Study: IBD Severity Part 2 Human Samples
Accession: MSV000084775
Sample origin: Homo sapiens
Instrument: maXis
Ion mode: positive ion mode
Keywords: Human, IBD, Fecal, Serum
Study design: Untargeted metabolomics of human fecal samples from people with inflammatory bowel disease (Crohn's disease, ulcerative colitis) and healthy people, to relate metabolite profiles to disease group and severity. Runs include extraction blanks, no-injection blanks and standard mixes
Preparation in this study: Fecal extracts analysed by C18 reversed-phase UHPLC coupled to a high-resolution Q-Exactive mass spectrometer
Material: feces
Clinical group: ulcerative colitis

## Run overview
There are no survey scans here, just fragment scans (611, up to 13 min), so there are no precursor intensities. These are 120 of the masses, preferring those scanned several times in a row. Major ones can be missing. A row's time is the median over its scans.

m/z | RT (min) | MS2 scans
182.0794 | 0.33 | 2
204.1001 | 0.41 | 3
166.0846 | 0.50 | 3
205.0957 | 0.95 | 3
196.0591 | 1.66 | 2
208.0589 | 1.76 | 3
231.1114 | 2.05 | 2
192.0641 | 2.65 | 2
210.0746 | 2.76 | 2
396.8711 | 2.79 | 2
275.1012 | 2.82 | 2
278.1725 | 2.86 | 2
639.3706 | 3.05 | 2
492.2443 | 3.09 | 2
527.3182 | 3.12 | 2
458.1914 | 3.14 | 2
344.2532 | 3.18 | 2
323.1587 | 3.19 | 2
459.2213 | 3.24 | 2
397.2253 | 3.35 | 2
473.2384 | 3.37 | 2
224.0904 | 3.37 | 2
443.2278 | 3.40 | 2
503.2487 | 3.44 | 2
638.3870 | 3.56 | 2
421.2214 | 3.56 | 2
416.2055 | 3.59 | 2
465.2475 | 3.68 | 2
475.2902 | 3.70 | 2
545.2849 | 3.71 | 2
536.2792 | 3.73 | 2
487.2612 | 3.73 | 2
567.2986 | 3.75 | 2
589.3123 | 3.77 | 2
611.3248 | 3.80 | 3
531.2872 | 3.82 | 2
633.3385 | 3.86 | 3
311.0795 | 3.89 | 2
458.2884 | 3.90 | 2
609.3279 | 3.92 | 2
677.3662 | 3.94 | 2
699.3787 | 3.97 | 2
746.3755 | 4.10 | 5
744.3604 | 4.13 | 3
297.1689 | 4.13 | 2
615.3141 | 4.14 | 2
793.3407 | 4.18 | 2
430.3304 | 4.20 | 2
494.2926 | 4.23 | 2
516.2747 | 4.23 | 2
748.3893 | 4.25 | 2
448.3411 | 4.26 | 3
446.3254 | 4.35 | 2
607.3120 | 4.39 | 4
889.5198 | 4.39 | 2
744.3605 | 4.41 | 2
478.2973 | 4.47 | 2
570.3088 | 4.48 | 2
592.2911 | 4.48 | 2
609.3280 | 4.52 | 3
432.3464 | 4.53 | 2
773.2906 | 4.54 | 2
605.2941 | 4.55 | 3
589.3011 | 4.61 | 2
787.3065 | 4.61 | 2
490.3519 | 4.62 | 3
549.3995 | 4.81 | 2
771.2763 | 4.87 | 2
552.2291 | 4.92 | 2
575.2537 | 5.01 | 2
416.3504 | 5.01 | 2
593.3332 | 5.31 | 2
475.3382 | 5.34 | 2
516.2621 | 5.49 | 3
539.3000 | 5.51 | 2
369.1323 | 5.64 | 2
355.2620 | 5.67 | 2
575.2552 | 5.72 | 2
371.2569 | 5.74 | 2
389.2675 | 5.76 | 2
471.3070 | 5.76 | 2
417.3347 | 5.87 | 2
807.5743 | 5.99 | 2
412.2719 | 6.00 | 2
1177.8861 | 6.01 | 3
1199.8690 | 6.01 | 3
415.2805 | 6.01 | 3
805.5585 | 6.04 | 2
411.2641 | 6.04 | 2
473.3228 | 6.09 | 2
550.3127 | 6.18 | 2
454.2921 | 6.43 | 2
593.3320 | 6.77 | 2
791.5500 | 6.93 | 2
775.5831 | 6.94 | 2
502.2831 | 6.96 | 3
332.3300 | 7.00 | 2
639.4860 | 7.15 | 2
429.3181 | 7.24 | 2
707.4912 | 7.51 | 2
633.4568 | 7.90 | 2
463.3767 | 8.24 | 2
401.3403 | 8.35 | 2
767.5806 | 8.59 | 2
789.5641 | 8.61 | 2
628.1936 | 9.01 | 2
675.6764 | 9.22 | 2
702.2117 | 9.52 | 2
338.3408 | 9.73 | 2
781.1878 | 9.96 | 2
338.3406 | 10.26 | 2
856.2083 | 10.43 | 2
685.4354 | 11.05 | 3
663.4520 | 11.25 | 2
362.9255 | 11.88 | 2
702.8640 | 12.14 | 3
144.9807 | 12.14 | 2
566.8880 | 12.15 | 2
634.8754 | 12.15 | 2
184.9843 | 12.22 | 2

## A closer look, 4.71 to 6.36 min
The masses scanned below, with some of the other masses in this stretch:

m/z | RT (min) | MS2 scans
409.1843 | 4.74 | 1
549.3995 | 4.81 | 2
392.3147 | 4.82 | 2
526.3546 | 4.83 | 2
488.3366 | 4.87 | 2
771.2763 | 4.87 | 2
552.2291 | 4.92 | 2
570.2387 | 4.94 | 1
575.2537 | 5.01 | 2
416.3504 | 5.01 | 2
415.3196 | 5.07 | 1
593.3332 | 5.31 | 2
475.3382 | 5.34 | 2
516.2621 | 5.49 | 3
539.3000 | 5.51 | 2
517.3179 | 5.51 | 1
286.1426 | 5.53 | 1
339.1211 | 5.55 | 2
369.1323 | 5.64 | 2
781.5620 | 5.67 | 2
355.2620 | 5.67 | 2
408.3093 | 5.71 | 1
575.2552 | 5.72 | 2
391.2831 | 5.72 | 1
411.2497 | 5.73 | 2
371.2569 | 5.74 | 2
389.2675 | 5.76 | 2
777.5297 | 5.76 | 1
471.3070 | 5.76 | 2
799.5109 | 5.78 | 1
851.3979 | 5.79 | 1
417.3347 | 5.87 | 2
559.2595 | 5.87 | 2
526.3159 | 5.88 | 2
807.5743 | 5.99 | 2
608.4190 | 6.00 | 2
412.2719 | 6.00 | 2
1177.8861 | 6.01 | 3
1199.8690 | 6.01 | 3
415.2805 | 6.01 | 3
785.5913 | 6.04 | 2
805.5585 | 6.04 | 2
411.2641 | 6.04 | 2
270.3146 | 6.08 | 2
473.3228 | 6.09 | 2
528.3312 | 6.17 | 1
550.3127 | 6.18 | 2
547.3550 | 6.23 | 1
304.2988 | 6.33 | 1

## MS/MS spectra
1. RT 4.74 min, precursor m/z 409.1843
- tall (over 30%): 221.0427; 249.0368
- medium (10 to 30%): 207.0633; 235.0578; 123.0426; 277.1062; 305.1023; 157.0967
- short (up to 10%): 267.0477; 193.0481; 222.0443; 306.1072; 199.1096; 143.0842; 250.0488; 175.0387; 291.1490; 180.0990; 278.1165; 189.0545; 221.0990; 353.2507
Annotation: Tentative composition C21H29O8+.
Fragment ions:
- 123.0426 C7H7O2+
- 143.0842 C11H11+
- 193.0481 C10H9O4+
- 199.1096 C14H15O+
- 207.0633 C11H11O4+
- 221.0427 C11H9O5+ loss of C10H20O3
- 221.0990 C9H17O6+ loss of C12H12O2
- 235.0578 C12H11O5+ loss of C9H18O3
- 249.0368 C12H9O6+ loss of C9H20O2
- 267.0477 C12H11O7+ loss of C9H18O
- 277.1062 C15H17O5+ loss of C6H12O3
Structure candidates for C21H28O8 [M+H]+, most likely first:
- 0.13 Altissimacoumarin E, COc1cc2ccc(=O)oc2c(OC)c1OCC(O)C(C)(O)CCC1OC1(C)C
- 0.06 COc1cc2ccc(=O)oc2c(OC)c1OCC(O)C1(C)CCC(C(C)(C)O)O1
- 0.81 something else

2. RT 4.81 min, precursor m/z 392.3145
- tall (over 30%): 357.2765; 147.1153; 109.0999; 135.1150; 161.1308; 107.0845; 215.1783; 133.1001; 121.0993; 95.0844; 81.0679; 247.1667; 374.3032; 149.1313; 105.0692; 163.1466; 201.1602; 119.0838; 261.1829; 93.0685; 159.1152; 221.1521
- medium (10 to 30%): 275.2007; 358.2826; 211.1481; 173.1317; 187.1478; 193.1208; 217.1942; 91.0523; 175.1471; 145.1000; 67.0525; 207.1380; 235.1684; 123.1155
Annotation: Tentatively CC(CCC(=O)O)C1CCC2C3C(O)CC4CC(N)CCC4(C)C3CCC12C or a related isomer (C24H41NO3, [M+H]+). Class: Steroids and steroid derivatives.
Fragment ions:
- 67.0525 C5H7+
- 91.0523 C7H7+
- 93.0685 C7H9+
- 95.0844 C7H11+
- 105.0692 C8H9+
- 107.0845 C8H11+
- 109.0999 C8H13+
- 119.0838 C9H11+
- 121.0993 C9H13+
- 123.1155 C9H15+
- 133.1001 C10H13+
- 135.1150 C10H15+
- 145.1000 C11H13+
- 147.1153 C11H15+
- 149.1313 C11H17+
- 159.1152 C12H15+
- 161.1308 C12H17+
- 163.1466 C12H19+
- 173.1317 C13H17+
- 175.1471 C13H19+
- 187.1478 C14H19+
- 193.1208 C12H17O2+ loss of C12H25NO
- 215.1783 C16H23+ loss of C8H19NO3
- 217.1942 C16H25+ loss of C8H17NO3
- 221.1521 C14H21O2+ loss of C10H21NO
- 235.1684 C15H23O2+ loss of C9H19NO
- 247.1667 C16H23O2+ loss of C8H19NO
- 261.1829 C17H25O2+ loss of C7H17NO
- 357.2765 C24H37O2+ loss of H2O + NH3
- 374.3032 C24H40NO2+ loss of H2O
Structure candidates for C24H41NO3 [M+H]+, most likely first:
- 0.11 CC(CCC(=O)O)C1CCC2C3C(O)CC4CC(N)CCC4(C)C3CCC12C
- 0.08 CC(CCC(=O)O)C1CCC2C3CCC4CC(N)CCC4(C)C3CC(O)C12C
- 0.81 something else

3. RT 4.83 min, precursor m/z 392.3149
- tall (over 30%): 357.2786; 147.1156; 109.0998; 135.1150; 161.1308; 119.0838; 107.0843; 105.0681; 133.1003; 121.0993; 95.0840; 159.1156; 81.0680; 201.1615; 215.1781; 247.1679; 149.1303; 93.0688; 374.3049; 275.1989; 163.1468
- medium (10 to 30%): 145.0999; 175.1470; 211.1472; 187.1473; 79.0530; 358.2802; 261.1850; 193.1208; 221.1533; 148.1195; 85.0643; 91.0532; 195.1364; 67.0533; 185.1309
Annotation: Composition C24H42NO3+; not identified further. Class: Steroids and steroid derivatives.
Fragment ions:
- 67.0533 C5H7+
- 79.0530 C6H7+
- 85.0643 C5H9O+
- 91.0532 C7H7+
- 93.0688 C7H9+
- 95.0840 C7H11+
- 105.0681 C8H9+
- 107.0843 C8H11+
- 109.0998 C8H13+
- 119.0838 C9H11+
- 121.0993 C9H13+
- 133.1003 C10H13+
- 135.1150 C10H15+
- 145.0999 C11H13+
- 147.1156 C11H15+
- 149.1303 C11H17+
- 159.1156 C12H15+
- 161.1308 C12H17+
- 163.1468 C12H19+
- 175.1470 C13H19+
- 185.1309 C14H17+
- 187.1473 C14H19+
- 193.1208 C12H17O2+ loss of C12H25NO
- 195.1364 C12H19O2+ loss of C12H23NO
- 201.1615 C15H21+ loss of C9H21NO3
- 211.1472 C16H19+
- 215.1781 C16H23+ loss of C8H19NO3
- 247.1679 C16H23O2+ loss of C8H19NO
- 275.1989 C18H27O2+ loss of C6H15NO

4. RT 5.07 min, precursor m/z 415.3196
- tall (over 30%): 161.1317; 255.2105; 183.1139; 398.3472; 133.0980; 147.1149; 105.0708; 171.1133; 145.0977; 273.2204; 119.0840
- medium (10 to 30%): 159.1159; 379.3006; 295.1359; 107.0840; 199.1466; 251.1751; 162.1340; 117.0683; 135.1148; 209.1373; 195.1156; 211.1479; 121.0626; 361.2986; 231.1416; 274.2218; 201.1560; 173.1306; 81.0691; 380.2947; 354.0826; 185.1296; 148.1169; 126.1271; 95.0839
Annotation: Composition C27H43O3+; not identified further.

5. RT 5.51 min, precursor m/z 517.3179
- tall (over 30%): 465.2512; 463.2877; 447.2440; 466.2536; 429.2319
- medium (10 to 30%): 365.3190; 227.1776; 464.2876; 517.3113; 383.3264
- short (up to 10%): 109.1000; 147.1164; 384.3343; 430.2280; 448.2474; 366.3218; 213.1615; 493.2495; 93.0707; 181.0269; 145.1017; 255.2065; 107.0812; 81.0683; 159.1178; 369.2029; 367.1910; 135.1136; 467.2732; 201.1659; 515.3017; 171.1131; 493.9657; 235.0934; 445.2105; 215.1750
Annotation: Composition C27H49O7S+; not identified further. A better scan would help confirm this. Much of the strong signal is not assigned to this ion.

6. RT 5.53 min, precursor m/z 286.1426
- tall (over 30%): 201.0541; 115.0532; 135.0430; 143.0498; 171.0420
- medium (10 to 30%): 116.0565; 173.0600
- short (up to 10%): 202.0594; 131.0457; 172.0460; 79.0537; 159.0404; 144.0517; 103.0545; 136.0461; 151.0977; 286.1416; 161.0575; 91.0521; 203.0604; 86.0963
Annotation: Putatively Piperine (C17H19NO3, [M+H]+): C(=CC=CC(=O)N1CCCCC1)c1ccc2c(c1)OCO2. Class: Alkaloids and derivatives.
Fragment ions:
- 79.0537 C6H7+
- 86.0963 C5H12N+
- 103.0545 C8H7+ loss of C9H13NO3
- 115.0532 C9H7+ loss of C8H13NO3
- 135.0430 C8H7O2+ loss of C9H13NO
- 161.0575 C10H9O2+ loss of C7H11NO
- 171.0420 C11H7O2+ loss of C6H13NO
- 201.0541 C12H9O3+ loss of C5H11N
- 286.1416 precursor

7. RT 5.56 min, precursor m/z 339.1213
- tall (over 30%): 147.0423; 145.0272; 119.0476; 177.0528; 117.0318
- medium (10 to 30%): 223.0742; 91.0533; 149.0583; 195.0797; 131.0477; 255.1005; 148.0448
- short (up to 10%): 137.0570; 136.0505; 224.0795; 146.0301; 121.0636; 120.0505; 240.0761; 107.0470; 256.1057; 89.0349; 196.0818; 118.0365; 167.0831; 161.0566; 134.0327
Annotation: Demethoxycurcumin, C20H18O5, [M+H]+, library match (level 2). SMILES C(=O)(C=Cc1ccc(O)c(OC)c1)CC(=O)C=Cc1ccc(O)cc1. (Phenylpropanoids and polyketides / Diarylheptanoids).
Fragment ions:
- 117.0318 C8H5O+
- 119.0476 C8H7O+
- 121.0636 C8H9O+
- 131.0477 C9H7O+
- 145.0272 C9H5O2+ loss of C11H14O3
- 147.0423 C9H7O2+ coumaroyl acylium
- 149.0583 C9H9O2+ loss of C11H10O3
- 167.0831 C13H11+ loss of C7H8O5
- 177.0528 C10H9O3+ feruloyl acylium
- 195.0797 C14H11O+ loss of C6H8O4
- 223.0742 C15H11O2+ loss of C5H8O3
- 255.1005 C16H15O3+ loss of C4H4O2

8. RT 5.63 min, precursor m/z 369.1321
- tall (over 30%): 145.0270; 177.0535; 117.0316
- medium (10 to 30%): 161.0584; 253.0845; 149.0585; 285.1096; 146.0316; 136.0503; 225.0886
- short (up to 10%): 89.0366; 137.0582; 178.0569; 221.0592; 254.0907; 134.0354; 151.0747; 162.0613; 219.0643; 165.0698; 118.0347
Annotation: C21H20O6, seen as [M+H]+. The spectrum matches curcumin, COc1cc(C=CC(=O)CC(=O)C=Cc2ccc(O)c(OC)c2)ccc1O (MSI level 2). Class: Phenylpropanoids and polyketides > Diarylheptanoids.
Fragment ions:
- 89.0366 C7H5+
- 117.0316 C8H5O+
- 136.0503 C8H8O2+•
- 137.0582 C8H9O2+
- 145.0270 C9H5O2+
- 149.0585 C9H9O2+
- 151.0747 C9H11O2+
- 161.0584 C10H9O2+
- 177.0535 C10H9O3+ feruloyl acylium
- 219.0643 C12H11O4+ loss of C9H10O2
- 221.0592 C15H9O2+ loss of C6H12O4
- 225.0886 C15H13O2+ loss of C6H8O4
- 253.0845 C16H13O3+ loss of C5H8O3
- 285.1096 C17H17O4+ loss of C4H4O2

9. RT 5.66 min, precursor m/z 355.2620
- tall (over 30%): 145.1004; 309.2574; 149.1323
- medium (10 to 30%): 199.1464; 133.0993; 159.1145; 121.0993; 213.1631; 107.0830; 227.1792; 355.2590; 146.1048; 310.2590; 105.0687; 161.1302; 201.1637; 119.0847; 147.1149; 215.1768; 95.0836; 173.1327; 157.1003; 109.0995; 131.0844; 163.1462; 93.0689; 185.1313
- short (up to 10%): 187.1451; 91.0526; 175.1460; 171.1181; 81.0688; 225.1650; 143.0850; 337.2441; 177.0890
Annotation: Composition C24H35O2+; not identified further. Class: Steroids and steroid derivatives. Possibly formed in the source.
Fragment ions:
- 81.0688 C6H9+
- 91.0526 C7H7+
- 93.0689 C7H9+
- 95.0836 C7H11+
- 105.0687 C8H9+
- 109.0995 C8H13+
- 119.0847 C9H11+
- 121.0993 C9H13+
- 131.0844 C10H11+
- 133.0993 C10H13+
- 143.0850 C11H11+
- 145.1004 C11H13+
- 147.1149 C11H15+
- 149.1323 C11H17+
- 157.1003 C12H13+ loss of C12H22O2
- 159.1145 C12H15+ loss of C12H20O2
- 161.1302 C12H17+ loss of C12H18O2
- 163.1462 C12H19+ loss of C12H16O2
- 175.1460 C13H19+ loss of C11H16O2
- 177.0890 C11H13O2+ loss of C13H22
- 185.1313 C14H17+ loss of C10H18O2
- 187.1451 C14H19+ loss of C10H16O2
- 199.1464 C15H19+ loss of C9H16O2
- 213.1631 C16H21+ loss of C8H14O2
- 215.1768 C16H23+ loss of C8H12O2
- 355.2590 precursor

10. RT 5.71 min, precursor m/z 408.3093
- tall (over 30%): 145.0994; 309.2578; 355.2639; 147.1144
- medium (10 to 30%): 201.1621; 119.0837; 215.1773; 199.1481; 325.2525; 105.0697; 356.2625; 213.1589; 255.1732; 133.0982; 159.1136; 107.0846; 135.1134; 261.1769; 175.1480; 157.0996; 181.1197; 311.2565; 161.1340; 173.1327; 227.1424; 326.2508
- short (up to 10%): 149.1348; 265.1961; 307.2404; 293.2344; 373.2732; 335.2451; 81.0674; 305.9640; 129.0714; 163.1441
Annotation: Composition C24H42NO4+; not identified further. Another ion of the same compound would help confirm this.

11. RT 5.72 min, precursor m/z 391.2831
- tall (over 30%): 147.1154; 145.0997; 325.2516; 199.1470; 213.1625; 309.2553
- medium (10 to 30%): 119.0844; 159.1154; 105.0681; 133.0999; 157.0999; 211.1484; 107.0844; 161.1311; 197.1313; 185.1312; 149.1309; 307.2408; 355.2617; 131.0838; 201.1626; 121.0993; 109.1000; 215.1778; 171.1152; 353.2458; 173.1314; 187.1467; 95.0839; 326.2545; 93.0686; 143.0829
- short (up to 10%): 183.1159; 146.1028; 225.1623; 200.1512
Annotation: [M+H]+ of C24H38O4. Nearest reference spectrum 12-Ketolithocholic acid, CC12CCC(O)CC1CCC1C2CC(=O)C2(C)C(C(C)CCC(=O)O)CCC12; the fit is partial, so an isomer is as likely. Compound class: Lipids and lipid-like molecules > Steroids and steroid derivatives.
Fragment ions:
- 93.0686 C7H9+
- 95.0839 C7H11+
- 105.0681 C8H9+
- 107.0844 C8H11+
- 109.1000 C8H13+
- 119.0844 C9H11+
- 121.0993 C9H13+
- 131.0838 C10H11+
- 133.0999 C10H13+
- 145.0997 C11H13+
- 147.1154 C11H15+
- 149.1309 C11H17+
- 157.0999 C12H13+
- 159.1154 C12H15+
- 161.1311 C12H17+
- 171.1152 C13H15+
- 173.1314 C13H17+
- 183.1159 C14H15+
- 185.1312 C14H17+
- 187.1467 C14H19+
- 199.1470 C15H19+ loss of C9H20O4
- 201.1626 C15H21+ loss of C9H18O4
- 213.1625 C16H21+ loss of C8H18O4
- 215.1778 C16H23+ loss of C8H16O4

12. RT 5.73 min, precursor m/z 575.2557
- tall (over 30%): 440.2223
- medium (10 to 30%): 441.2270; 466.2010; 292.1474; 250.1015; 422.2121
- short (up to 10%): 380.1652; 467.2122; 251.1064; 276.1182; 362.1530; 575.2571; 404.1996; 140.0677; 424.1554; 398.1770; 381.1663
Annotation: Formula C33H35FN2O6, ion [M+H]+. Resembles para-Hydroxyatorvastatin (CC(C)c1c(C(=O)Nc2ccc(O)cc2)c(-c2ccccc2)c(-c2ccc(F)cc2)n1CCC(O)CC(O)CC(=O)O) but not peak for peak; possibly an isomer. The spectrum does not separate it from ortho-Hydroxyatorvastatin (CC(C)c1c(C(=O)Nc2ccccc2O)c(-c2ccccc2)c(-c2ccc(F)cc2)n1CCC(O)CC(O)CC(=O)O).
Fragment ions:
- 250.1015 C17H13FN+
- 292.1474 C20H19FN+
- 422.2121 C29H27FN2+•

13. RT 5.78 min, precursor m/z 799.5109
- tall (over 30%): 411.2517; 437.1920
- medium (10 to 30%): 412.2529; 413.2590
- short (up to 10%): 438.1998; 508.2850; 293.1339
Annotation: Composition C48H72NaO8+; not identified further. Class: Steroids and steroid derivatives.
Fragment ions:
- 411.2517 C26H35O4+

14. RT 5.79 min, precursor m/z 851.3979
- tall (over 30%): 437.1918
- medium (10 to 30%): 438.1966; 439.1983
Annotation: Tentative composition C48H60NaO12+.

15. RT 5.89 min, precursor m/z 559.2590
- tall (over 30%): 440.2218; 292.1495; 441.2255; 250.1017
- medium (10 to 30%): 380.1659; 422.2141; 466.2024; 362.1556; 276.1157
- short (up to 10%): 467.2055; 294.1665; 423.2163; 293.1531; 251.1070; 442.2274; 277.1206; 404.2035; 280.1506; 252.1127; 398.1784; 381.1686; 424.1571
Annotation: C33H36FN2O5+; most likely C33H35FN2O5 as [M+H]+. No structure assigned. Class: Pyrroles.
Fragment ions:
- 250.1017 C17H13FN+
- 276.1157 C19H15FN+
- 380.1659 C26H21FN2+•

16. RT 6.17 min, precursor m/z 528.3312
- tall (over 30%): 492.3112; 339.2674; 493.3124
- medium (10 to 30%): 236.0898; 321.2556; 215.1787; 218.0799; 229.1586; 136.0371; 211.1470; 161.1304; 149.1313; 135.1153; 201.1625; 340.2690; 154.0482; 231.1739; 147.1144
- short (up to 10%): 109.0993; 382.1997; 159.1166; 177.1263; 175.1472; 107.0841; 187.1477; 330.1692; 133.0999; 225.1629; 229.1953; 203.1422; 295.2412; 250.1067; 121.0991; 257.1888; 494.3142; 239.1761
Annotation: C31H46NO6+; most likely C31H45NO6 as [M+H]+. No structure assigned. Class: Steroids and steroid derivatives.
Fragment ions:
- 107.0841 C8H11+
- 109.0993 C8H13+
- 121.0991 C9H13+
- 133.0999 C10H13+
- 135.1153 C10H15+
- 136.0371 C7H6NO2+
- 147.1144 C11H15+
- 149.1313 C11H17+
- 154.0482 C7H8NO3+
- 159.1166 C12H15+
- 161.1304 C12H17+
- 175.1472 C13H19+
- 177.1263 C12H17O+
- 187.1477 C14H19+
- 201.1625 C15H21+
- 203.1422 C14H19O+
- 211.1470 C16H19+
- 215.1787 C16H23+
- 218.0799 C12H12NO3+
- 225.1629 C17H21+
- 231.1739 C16H23O+
- 236.0898 C12H14NO4+
- 239.1761 C18H23+
- 250.1067 C13H16NO4+
- 257.1888 C18H25O+
- 295.2412 C22H31+
- 321.2556 C24H33+
- 330.1692 C19H24NO4+ loss of C12H22O2
- 339.2674 C24H35O+ loss of C7H11NO5
- 382.1997 C23H28NO4+ loss of C8H18O2
Structure candidates for C31H45NO6 [M+H]+, most likely first:
- 0.18 CC(CCC(=O)Nc1ccc(O)c(C(=O)O)c1)C1CCC2C3CCC4CC(O)CCC4(C)C3CC(O)C12C (in silico)
- 0.06 CC(CCC(=O)Nc1ccc(O)c(C(=O)O)c1)C1CCC2C3C(O)CC4CC(O)CCC4(C)C3CCC12C
- 0.76 something else

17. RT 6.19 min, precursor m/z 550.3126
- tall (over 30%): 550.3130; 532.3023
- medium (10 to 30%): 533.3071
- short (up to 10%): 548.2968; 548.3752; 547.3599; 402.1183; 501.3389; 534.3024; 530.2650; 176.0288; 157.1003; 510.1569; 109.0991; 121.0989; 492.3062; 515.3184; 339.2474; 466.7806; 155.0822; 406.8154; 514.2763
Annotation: Comes out with scan 16, and the two masses fit one molecule, C31H45NO6, as [M+H]+ there and [M+Na]+ here. So this ion is probably C31H45NNaO6+.
Fragment ions:
- 109.0991 C8H13+
- 157.1003 C12H13+
- 532.3023 C31H43NNaO5+ loss of H2O
- 550.3130 precursor
Structure candidates for C31H45NO6 [M+Na]+, most likely first:
- 0.14 CC(CCC(=O)Nc1ccc(O)c(C(=O)O)c1)C1CCC2C3CCC4CC(O)CCC4(C)C3CC(O)C12C (in silico)
- 0.10 CC(CCC(=O)Nc1ccc(O)c(C(=O)O)c1)C1CCC2C3C(O)CC4CC(O)CCC4(C)C3CCC12C
- 0.76 something else

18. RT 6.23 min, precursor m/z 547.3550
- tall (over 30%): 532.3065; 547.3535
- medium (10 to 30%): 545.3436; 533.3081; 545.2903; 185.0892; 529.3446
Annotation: Tentative composition C30H52NaO7+. A better scan would help confirm this. Much of the strong signal is not assigned to this ion.

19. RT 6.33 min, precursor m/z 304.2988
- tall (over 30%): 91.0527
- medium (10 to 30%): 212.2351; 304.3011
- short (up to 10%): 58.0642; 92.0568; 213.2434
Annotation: [M]+ of C21H38N: Benzododecinium, CCCCCCCCCCCC[N+](C)(C)Cc1ccccc1, or an isomer much like it. Class: Benzene and substituted derivatives.
Fragment ions:
- 58.0642 C3H8N+
- 91.0527 C7H7+
- 212.2351 C14H30N+ loss of C7H8

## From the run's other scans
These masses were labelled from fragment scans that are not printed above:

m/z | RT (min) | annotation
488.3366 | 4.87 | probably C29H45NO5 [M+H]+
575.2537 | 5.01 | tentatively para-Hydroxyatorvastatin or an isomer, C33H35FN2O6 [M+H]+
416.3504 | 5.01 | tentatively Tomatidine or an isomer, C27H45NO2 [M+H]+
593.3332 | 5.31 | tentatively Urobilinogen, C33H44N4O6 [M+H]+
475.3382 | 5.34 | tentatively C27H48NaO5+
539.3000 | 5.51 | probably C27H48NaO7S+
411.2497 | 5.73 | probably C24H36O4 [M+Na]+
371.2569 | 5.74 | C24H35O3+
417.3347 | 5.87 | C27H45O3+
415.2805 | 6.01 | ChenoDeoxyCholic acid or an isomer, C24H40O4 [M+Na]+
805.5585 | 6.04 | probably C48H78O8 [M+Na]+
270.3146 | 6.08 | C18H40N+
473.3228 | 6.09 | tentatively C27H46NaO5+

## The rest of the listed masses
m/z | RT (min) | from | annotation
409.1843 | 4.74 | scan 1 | tentatively C21H29O8+
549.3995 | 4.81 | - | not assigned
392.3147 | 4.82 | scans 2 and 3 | tentatively CC(CCC(=O)O)C1CCC2C3C(O)CC4CC(N)CCC4(C)C3CCC12C or an isomer, C24H41NO3 [M+H]+
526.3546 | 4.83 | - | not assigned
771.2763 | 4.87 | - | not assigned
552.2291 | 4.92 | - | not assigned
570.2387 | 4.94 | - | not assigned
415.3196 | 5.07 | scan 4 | probably C27H43O3+
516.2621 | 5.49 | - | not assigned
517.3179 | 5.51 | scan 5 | probably C27H49O7S+ (the spectrum may be mixed)
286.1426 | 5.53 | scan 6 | putatively Piperine, C17H19NO3 [M+H]+
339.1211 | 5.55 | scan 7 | putatively Demethoxycurcumin, C20H18O5 [M+H]+
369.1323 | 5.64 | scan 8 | putatively curcumin, C21H20O6 [M+H]+
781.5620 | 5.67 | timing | probably [2M+H]+ of the molecule that gives 391.2831 (tentatively 12-Ketolithocholic acid or an isomer)
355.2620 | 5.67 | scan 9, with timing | probably [M+H-2H2O]+ of the molecule that gives 391.2831 (tentatively 12-Ketolithocholic acid or an isomer)
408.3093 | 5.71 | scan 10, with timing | probably [M+NH4]+ of the molecule that gives 391.2831 (tentatively 12-Ketolithocholic acid or an isomer)
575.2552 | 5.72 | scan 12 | tentatively para-Hydroxyatorvastatin or an isomer, C33H35FN2O6 [M+H]+
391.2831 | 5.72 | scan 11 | tentatively 12-Ketolithocholic acid or an isomer, C24H38O4 [M+H]+
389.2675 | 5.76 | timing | probably [M+H]+ of the molecule that gives 411.2497 (C24H36O4)
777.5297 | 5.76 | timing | probably [2M+H]+ of the molecule that gives 411.2497 (C24H36O4)
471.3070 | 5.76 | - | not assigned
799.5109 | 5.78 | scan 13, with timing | probably [2M+Na]+ of the molecule that gives 411.2497 (C24H36O4)
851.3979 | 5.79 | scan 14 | tentatively C48H60NaO12+
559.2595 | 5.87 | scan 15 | probably C33H35FN2O5 [M+H]+
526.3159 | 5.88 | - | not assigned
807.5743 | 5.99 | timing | probably [2M+Na]+ of the molecule that gives 415.2805 (ChenoDeoxyCholic acid or an isomer)
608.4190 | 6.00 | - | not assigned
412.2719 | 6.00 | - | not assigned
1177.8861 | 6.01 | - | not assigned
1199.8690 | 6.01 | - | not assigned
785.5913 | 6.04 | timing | probably [2M+H]+ of the molecule that gives 415.2805 (ChenoDeoxyCholic acid or an isomer)
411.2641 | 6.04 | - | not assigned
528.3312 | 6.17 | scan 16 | probably C31H45NO6 [M+H]+
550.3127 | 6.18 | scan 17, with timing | probably [M+Na]+ of the molecule that gives 528.3312 (C31H45NO6)
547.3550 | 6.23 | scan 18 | tentatively C30H52NaO7+ (the spectrum may be mixed)
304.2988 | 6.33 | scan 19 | Benzododecinium or an isomer, C21H38N [M]+, usually a lab contaminant

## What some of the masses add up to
- At 5.72 min, 4 masses probably come from one molecule, tentatively 12-Ketolithocholic acid or an isomer (C24H38O4): 391.2831 [M+H]+, 408.3093 [M+NH4]+, 355.2620 [M+H-2H2O]+ and 781.5620 [2M+H]+.
- At 5.73 min, 4 masses probably come from one molecule, C24H36O4: 411.2497 [M+Na]+, 389.2675 [M+H]+, 777.5297 [2M+H]+ and 799.5109 [2M+Na]+.
- At 6.01 min, 3 masses probably come from one molecule, ChenoDeoxyCholic acid or an isomer (C24H40O4): 415.2805 [M+Na]+, 785.5913 [2M+H]+ and 807.5743 [2M+Na]+.
- At 6.17 min, 2 masses probably come from one molecule, C31H45NO6: 528.3312 [M+H]+ and 550.3127 [M+Na]+.